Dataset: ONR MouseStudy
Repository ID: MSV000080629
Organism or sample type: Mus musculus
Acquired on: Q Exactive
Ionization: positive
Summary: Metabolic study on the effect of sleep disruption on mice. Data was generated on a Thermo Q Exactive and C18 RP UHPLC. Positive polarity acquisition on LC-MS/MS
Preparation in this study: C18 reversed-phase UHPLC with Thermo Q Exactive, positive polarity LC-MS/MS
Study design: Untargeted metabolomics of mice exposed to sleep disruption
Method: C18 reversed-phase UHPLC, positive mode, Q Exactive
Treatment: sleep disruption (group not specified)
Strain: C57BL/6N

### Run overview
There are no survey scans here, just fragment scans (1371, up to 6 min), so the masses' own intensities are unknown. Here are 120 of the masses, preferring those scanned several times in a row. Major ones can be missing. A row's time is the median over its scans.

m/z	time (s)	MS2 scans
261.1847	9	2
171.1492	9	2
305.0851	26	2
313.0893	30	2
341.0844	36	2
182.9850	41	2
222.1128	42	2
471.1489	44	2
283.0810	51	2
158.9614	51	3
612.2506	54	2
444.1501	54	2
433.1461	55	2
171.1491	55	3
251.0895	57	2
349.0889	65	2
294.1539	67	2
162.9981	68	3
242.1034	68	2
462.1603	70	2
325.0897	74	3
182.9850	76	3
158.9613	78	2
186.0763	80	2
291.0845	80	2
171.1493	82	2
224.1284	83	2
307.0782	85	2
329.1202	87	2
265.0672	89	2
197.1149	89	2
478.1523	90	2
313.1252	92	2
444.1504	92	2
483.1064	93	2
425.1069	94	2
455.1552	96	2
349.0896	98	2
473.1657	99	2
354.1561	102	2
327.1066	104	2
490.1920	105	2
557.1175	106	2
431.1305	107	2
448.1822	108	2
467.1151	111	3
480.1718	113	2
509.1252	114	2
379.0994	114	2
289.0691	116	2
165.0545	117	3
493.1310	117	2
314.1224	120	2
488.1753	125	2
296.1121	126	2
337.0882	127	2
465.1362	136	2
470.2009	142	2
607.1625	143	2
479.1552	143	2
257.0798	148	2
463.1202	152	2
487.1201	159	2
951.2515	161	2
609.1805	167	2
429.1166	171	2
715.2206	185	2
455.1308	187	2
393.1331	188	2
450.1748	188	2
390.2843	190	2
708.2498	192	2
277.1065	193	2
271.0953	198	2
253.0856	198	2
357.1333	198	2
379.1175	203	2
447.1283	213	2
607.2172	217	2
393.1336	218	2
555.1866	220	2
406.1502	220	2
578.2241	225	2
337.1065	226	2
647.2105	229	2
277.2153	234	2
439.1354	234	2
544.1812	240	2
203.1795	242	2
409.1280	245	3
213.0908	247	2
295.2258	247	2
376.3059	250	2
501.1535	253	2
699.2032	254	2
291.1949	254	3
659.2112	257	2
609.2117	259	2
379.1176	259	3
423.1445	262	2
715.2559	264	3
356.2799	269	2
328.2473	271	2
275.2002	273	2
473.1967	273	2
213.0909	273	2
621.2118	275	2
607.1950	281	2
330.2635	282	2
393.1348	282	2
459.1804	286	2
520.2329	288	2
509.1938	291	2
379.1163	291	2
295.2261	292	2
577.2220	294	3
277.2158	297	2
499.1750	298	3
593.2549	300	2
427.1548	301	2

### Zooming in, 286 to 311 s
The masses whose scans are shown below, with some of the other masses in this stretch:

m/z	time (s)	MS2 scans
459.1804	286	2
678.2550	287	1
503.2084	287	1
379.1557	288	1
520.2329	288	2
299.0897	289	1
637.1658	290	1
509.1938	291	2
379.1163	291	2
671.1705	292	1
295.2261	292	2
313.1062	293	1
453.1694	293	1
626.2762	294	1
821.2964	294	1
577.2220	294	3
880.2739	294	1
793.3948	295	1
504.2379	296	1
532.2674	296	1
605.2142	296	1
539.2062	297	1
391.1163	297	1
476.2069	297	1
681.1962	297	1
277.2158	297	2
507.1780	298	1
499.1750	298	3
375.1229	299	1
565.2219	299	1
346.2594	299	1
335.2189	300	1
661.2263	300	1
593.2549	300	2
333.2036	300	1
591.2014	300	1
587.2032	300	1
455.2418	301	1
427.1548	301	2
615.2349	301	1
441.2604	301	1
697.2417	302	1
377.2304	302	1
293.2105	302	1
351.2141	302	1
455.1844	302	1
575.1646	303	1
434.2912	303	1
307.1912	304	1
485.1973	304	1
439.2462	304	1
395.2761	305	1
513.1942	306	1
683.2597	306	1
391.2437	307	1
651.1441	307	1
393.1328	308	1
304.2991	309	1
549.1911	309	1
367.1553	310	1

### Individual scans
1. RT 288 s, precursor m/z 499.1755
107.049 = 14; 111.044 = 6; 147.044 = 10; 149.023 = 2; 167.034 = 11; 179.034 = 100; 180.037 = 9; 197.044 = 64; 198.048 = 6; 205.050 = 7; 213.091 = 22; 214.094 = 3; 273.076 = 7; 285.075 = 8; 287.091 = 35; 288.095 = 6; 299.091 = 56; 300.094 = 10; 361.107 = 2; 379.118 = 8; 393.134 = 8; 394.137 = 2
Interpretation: Fragment formulas: 299.091 C17H15O5+, 287.091 C16H15O5+, 197.044 C9H9O5+, 179.034 C9H7O4+. Likely formula C30H26O7 ([M+H]+, ion C30H27O7+). Estimated probability 0.93.
Structure candidates for C30H26O7 [M+H]+, most likely first: COc1c(Cc2ccccc2O)c(O)c2c(c1Cc1ccccc1O)OC(c1ccc(O)cc1)CC2=O (in silico), p=0.04 | COc1c(Cc2ccccc2O)c(O)c(Cc2ccccc2O)c(O)c1C(=O)C=Cc1cccc(O)c1 (in silico), p=0.03 | COc1c(Cc2ccccc2O)c(O)c(Cc2ccccc2O)c2c1C(=O)CC(c1ccc(O)cc1)O2 (in silico), p=0.03 | none of these, p=0.90

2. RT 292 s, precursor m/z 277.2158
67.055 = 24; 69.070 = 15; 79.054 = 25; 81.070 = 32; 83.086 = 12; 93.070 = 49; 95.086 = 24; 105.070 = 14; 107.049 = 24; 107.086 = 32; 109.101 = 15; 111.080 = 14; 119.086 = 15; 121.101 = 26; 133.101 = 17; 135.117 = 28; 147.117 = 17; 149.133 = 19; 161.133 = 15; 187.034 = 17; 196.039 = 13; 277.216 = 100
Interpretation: Assigned product ions: 135.117 C10H15+, 121.101 C9H13+, 107.086 C8H11+, 93.070 C7H9+, 81.070 C6H9+, 79.054 C6H7+. Ion formula C18H29O2+; adduct and structure open. Estimated probability 1.00.

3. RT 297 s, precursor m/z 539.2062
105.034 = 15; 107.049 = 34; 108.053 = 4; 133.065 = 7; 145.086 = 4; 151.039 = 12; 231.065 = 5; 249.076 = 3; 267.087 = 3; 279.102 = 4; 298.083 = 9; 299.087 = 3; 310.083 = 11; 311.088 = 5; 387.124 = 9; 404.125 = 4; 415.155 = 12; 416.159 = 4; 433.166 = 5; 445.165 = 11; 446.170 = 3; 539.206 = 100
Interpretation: Not annotated.

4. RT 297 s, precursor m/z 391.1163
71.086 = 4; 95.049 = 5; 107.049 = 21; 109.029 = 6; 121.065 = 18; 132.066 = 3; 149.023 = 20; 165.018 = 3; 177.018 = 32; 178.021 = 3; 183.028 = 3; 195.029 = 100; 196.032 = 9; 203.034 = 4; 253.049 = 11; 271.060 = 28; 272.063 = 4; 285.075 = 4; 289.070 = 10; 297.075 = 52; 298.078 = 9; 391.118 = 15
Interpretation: Assigned product ions: 297.075 C17H13O5+, 195.029 C9H7O5+, 177.018 C9H5O4+. Tentative composition C23H19O6+. Estimated probability 0.81.

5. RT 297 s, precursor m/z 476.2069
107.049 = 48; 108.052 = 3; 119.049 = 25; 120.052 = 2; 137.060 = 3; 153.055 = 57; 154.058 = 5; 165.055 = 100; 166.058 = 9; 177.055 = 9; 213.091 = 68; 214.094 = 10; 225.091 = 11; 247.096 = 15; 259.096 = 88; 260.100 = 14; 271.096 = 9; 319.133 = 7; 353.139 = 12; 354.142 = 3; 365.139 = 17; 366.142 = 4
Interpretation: Assigned product ions: 259.096 C15H15O4+, 213.091 C14H13O2+, 165.055 C9H9O3+, 153.055 C8H9O3+. Tentative composition C28H30NO6+. Estimated probability 0.83.

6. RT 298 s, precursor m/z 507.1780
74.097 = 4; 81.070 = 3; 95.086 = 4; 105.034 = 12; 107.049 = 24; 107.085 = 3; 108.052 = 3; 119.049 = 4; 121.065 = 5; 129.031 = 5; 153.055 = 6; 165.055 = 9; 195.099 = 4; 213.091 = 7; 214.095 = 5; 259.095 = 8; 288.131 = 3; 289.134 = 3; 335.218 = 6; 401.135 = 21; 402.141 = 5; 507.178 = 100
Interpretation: Low-mass fragments fit 107.085 C8H11+, 95.086 C7H11+, 81.070 C6H9+, 74.097 C4H12N+.

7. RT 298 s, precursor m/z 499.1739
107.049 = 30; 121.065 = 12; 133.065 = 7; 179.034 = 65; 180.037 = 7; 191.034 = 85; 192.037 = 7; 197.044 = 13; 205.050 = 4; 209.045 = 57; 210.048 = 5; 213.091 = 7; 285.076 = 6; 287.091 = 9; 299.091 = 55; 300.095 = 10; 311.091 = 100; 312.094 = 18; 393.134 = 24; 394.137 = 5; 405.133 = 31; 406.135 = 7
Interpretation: Peaks explained: 405.133 C24H21O6+, 311.091 C18H15O5+, 299.091 C17H15O5+, 209.045 C10H9O5+, 191.034 C10H7O4+, 179.034 C9H7O4+. Likely formula C30H26O7 ([M+H]+, ion C30H27O7+). Estimated probability 0.99. Likely class: Diarylheptanoids.

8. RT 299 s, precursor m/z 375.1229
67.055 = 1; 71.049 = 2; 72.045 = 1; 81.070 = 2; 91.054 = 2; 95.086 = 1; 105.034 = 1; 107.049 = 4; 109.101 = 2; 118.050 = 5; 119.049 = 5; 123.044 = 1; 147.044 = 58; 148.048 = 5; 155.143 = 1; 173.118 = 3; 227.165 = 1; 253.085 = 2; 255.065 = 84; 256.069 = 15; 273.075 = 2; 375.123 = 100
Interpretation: Fragment formulas: 255.065 C15H11O4+, 119.049 C8H7O+, 107.049 C7H7O+. Likely formula C23H18O5 ([M+H]+, ion C23H19O5+). Estimated probability 0.91.
Structure candidates for C23H18O5 [M+H]+, most likely first: O=C1CC(c2ccc(O)cc2)Oc2c(C=Cc3ccccc3)c(O)cc(O)c21, p=0.14 | O=C1CC(c2ccc(O)cc2)Oc2cc(O)c(C=Cc3ccccc3)c(O)c21, p=0.11 | none of these, p=0.75

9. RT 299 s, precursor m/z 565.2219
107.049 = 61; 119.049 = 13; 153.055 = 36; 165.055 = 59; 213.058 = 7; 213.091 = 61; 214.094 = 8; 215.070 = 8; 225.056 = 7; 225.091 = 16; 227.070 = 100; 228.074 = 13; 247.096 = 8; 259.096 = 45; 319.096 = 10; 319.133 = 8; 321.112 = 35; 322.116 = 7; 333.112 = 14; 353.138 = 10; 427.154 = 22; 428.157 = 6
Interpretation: Tentative composition C35H33O7+. Estimated probability 0.57.

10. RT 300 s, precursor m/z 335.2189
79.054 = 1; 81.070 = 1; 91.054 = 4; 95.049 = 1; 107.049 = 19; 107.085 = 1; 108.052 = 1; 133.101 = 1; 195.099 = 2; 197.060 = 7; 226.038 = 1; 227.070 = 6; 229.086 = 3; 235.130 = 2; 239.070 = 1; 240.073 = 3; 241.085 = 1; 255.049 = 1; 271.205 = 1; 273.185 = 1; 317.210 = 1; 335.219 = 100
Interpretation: Assigned product ions: 235.130 C12H20NaO3+, 195.099 C9H16NaO3+, 107.049 C7H7O+, 91.054 C7H7+. Tentative composition C18H32NaO4+. Estimated probability 0.68.

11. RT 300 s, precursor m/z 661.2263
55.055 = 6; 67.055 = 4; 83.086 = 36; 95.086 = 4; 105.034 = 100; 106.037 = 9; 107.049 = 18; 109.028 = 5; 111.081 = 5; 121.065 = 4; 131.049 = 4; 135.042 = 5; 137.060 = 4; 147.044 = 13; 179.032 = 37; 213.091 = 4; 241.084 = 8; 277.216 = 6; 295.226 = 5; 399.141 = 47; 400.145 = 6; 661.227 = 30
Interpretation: Low-mass fragments fit 83.086 C6H11+, 55.055 C4H7+.

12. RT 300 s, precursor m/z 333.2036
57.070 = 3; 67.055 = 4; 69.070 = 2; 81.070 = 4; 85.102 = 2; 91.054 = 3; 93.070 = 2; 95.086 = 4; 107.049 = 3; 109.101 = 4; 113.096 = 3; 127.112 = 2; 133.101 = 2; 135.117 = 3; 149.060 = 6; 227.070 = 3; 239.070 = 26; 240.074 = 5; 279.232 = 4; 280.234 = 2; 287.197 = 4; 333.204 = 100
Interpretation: Losses from the precursor: CH2O2 to 287.197. Tentative composition C20H29O4+. This scan alone may not settle the call.

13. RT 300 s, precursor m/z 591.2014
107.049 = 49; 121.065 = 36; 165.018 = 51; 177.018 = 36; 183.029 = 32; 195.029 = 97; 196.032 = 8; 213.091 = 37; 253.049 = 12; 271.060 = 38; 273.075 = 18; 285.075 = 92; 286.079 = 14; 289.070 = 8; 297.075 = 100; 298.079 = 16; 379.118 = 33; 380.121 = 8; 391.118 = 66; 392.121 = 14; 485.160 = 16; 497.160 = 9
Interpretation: Fragment formulas: 391.118 C23H19O6+, 297.075 C17H13O5+, 285.075 C16H13O5+, 195.029 C9H7O5+. Likely formula C36H30O8 ([M+H]+, ion C36H31O8+). Estimated probability 0.95. Likely class: Diarylheptanoids.

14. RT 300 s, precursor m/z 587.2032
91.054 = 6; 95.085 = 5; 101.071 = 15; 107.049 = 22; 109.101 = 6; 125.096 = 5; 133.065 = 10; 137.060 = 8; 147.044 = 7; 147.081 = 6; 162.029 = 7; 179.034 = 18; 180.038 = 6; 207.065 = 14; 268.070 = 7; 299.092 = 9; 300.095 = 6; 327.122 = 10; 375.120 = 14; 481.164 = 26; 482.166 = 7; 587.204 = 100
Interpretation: Low-mass fragments fit 109.101 C8H13+, 101.071 C4H9N2O+, 95.085 C7H11+, 91.054 C7H7+. Commonly read as 91.054 (benzyl or tropylium), though other structures fit. Formula candidates: C32H31N2O9+, score 0.13.

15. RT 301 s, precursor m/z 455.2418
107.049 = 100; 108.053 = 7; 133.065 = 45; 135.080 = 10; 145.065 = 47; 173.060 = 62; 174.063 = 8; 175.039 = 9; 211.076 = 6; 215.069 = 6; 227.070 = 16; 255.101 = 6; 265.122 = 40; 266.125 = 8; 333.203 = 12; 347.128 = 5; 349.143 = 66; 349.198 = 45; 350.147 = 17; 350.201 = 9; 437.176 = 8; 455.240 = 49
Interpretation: Assigned product ions: 173.060 C11H9O2+, 145.065 C10H9O+, 107.049 C7H7O+. Tentative composition C27H35O6+. Estimated probability 0.78.

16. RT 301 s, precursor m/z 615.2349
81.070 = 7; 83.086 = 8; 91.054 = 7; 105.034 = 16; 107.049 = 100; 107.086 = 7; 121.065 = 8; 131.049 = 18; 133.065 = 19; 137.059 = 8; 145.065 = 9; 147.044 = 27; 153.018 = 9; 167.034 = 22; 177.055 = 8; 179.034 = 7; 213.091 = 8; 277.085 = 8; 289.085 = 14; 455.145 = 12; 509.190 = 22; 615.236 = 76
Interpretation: Low-mass fragments fit 107.086 C8H11+, 91.054 C7H7+, 83.086 C6H11+, 81.070 C6H9+.

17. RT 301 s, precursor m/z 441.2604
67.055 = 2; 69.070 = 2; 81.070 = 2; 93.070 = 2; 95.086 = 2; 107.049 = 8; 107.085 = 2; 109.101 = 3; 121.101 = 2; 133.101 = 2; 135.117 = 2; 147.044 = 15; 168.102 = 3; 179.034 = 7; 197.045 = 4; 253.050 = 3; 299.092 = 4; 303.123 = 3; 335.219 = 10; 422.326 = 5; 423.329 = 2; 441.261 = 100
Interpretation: Tentative composition C27H37O5+. This scan alone may not settle the call. Estimated probability 0.72.

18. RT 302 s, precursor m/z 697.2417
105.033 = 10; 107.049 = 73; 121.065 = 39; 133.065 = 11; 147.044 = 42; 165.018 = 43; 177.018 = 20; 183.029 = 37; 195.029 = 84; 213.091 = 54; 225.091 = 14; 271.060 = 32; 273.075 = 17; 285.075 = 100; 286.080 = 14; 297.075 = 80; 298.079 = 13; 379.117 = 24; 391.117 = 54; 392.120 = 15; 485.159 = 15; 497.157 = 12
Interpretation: Likely formula C43H36O9 ([M+H]+, ion C43H37O9+). Estimated probability 0.89. Likely class: Diarylheptanoids.

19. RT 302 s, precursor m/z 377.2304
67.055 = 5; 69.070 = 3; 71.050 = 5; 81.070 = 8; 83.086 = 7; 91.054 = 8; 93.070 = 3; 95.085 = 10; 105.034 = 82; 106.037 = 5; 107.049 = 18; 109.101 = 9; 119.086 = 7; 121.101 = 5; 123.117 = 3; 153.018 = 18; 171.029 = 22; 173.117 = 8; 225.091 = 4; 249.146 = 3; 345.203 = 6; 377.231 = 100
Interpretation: Fragment formulas: 171.029 C7H7O5+, 105.034 C7H5O+. Likely formula C22H32O5 ([M+H]+, ion C22H33O5+). Estimated probability 0.76.

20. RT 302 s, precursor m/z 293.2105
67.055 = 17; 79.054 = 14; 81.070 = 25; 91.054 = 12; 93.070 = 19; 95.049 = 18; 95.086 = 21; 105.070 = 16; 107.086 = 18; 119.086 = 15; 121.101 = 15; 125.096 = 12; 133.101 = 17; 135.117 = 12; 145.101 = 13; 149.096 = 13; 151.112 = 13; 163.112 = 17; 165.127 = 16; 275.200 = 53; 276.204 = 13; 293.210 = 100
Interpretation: Peaks explained: 275.200 C18H27O2+, 107.086 C8H11+, 95.086 C7H11+, 95.049 C6H7O+, 93.070 C7H9+, 81.070 C6H9+. Ion formula C18H29O3+; adduct and structure open. Estimated probability 1.00. Likely class: Fatty Acyls.

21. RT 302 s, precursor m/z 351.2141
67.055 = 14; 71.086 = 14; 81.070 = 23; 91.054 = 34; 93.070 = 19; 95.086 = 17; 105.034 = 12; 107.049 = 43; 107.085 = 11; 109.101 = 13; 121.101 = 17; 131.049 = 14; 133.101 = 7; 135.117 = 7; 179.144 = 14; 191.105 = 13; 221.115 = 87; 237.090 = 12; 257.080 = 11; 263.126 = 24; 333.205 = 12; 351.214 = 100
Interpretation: Losses from the precursor: H2O to 333.205. Low-mass fragments fit 121.101 C9H13+, 95.086 C7H11+, 93.070 C7H9+, 91.054 C7H7+, 81.070 C6H9+. Commonly read as 91.054 (benzyl or tropylium), though other structures fit. Formula candidates: C18H32NaO5+, score 0.23.

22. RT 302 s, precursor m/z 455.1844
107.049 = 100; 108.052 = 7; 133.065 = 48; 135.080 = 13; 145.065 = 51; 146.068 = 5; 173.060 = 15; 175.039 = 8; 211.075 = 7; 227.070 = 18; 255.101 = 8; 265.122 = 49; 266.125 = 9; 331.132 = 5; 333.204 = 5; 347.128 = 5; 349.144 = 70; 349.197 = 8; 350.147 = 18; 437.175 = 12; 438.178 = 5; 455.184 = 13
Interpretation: Losses from the precursor: H2O to 437.175. Tentative composition C29H27O5+. Estimated probability 0.57.

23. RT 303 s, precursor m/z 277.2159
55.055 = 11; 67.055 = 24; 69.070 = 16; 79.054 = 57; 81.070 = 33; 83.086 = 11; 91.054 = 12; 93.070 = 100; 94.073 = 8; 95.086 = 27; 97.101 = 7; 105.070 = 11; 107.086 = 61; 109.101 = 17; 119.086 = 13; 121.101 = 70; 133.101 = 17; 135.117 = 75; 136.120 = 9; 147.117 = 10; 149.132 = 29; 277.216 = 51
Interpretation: Fragments: 135.117 C10H15+, 121.101 C9H13+, 107.086 C8H11+, 93.070 C7H9+. Ion formula C18H29O2+; adduct and structure open. Estimated probability 1.00.

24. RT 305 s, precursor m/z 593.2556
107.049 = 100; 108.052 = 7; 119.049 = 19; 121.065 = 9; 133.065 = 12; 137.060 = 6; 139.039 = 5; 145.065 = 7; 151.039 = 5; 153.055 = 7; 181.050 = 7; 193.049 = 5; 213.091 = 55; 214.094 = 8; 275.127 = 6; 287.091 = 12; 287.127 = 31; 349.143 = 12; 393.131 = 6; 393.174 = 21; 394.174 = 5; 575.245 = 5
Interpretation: Formula candidates: C25H41N2O14+, score 0.27.

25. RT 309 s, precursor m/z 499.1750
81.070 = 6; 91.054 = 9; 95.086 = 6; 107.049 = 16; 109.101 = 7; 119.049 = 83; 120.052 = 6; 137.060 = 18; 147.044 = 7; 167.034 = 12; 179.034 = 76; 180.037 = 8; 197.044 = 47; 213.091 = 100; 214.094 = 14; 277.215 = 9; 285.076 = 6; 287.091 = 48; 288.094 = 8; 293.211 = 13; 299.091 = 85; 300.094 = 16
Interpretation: Likely formula C30H26O7 ([M+H]+, ion C30H27O7+). This scan alone may not settle the call. Estimated probability 0.88.

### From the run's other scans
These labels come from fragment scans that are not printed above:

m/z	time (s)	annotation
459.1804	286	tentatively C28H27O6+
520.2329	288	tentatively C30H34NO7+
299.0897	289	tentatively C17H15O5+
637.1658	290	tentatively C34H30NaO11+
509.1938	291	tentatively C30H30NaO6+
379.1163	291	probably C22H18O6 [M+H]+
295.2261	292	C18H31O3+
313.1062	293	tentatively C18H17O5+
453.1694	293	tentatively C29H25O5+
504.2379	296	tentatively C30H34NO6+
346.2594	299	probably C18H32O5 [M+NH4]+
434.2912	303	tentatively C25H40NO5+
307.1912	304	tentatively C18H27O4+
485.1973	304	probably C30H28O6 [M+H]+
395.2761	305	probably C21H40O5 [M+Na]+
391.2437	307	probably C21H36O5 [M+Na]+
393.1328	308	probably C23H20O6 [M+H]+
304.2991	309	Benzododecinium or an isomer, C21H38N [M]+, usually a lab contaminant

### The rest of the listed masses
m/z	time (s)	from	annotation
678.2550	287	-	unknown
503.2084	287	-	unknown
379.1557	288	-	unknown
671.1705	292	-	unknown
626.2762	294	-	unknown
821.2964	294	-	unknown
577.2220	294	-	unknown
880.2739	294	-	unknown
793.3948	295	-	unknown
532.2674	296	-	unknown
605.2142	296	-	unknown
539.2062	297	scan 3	unknown
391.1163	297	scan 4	tentatively C23H19O6+
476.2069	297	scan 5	tentatively C28H30NO6+
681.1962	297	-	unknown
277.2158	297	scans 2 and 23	C18H29O2+
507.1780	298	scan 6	unknown
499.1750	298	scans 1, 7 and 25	probably C30H26O7 [M+H]+
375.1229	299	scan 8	probably C23H18O5 [M+H]+
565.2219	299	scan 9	tentatively C35H33O7+
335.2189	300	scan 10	tentatively C18H32NaO4+
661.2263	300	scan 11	unknown
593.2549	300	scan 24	unknown
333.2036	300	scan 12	tentatively C20H29O4+
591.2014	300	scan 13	probably C36H30O8 [M+H]+
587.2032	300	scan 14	unknown
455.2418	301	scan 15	tentatively C27H35O6+
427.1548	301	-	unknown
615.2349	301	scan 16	unknown
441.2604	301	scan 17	tentatively C27H37O5+
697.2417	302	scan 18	probably C43H36O9 [M+H]+
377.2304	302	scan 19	probably C22H32O5 [M+H]+
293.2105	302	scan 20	C18H29O3+
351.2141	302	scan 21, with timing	probably [M+Na]+ of the molecule that gives 346.2594 (C18H32O5)
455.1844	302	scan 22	tentatively C29H27O5+
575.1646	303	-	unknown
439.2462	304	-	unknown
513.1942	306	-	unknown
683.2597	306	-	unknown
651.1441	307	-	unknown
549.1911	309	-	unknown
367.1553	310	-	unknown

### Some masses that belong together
- At 299 s, 2 masses probably come from one molecule, C18H32O5: 346.2594 [M+NH4]+ and 351.2141 [M+Na]+.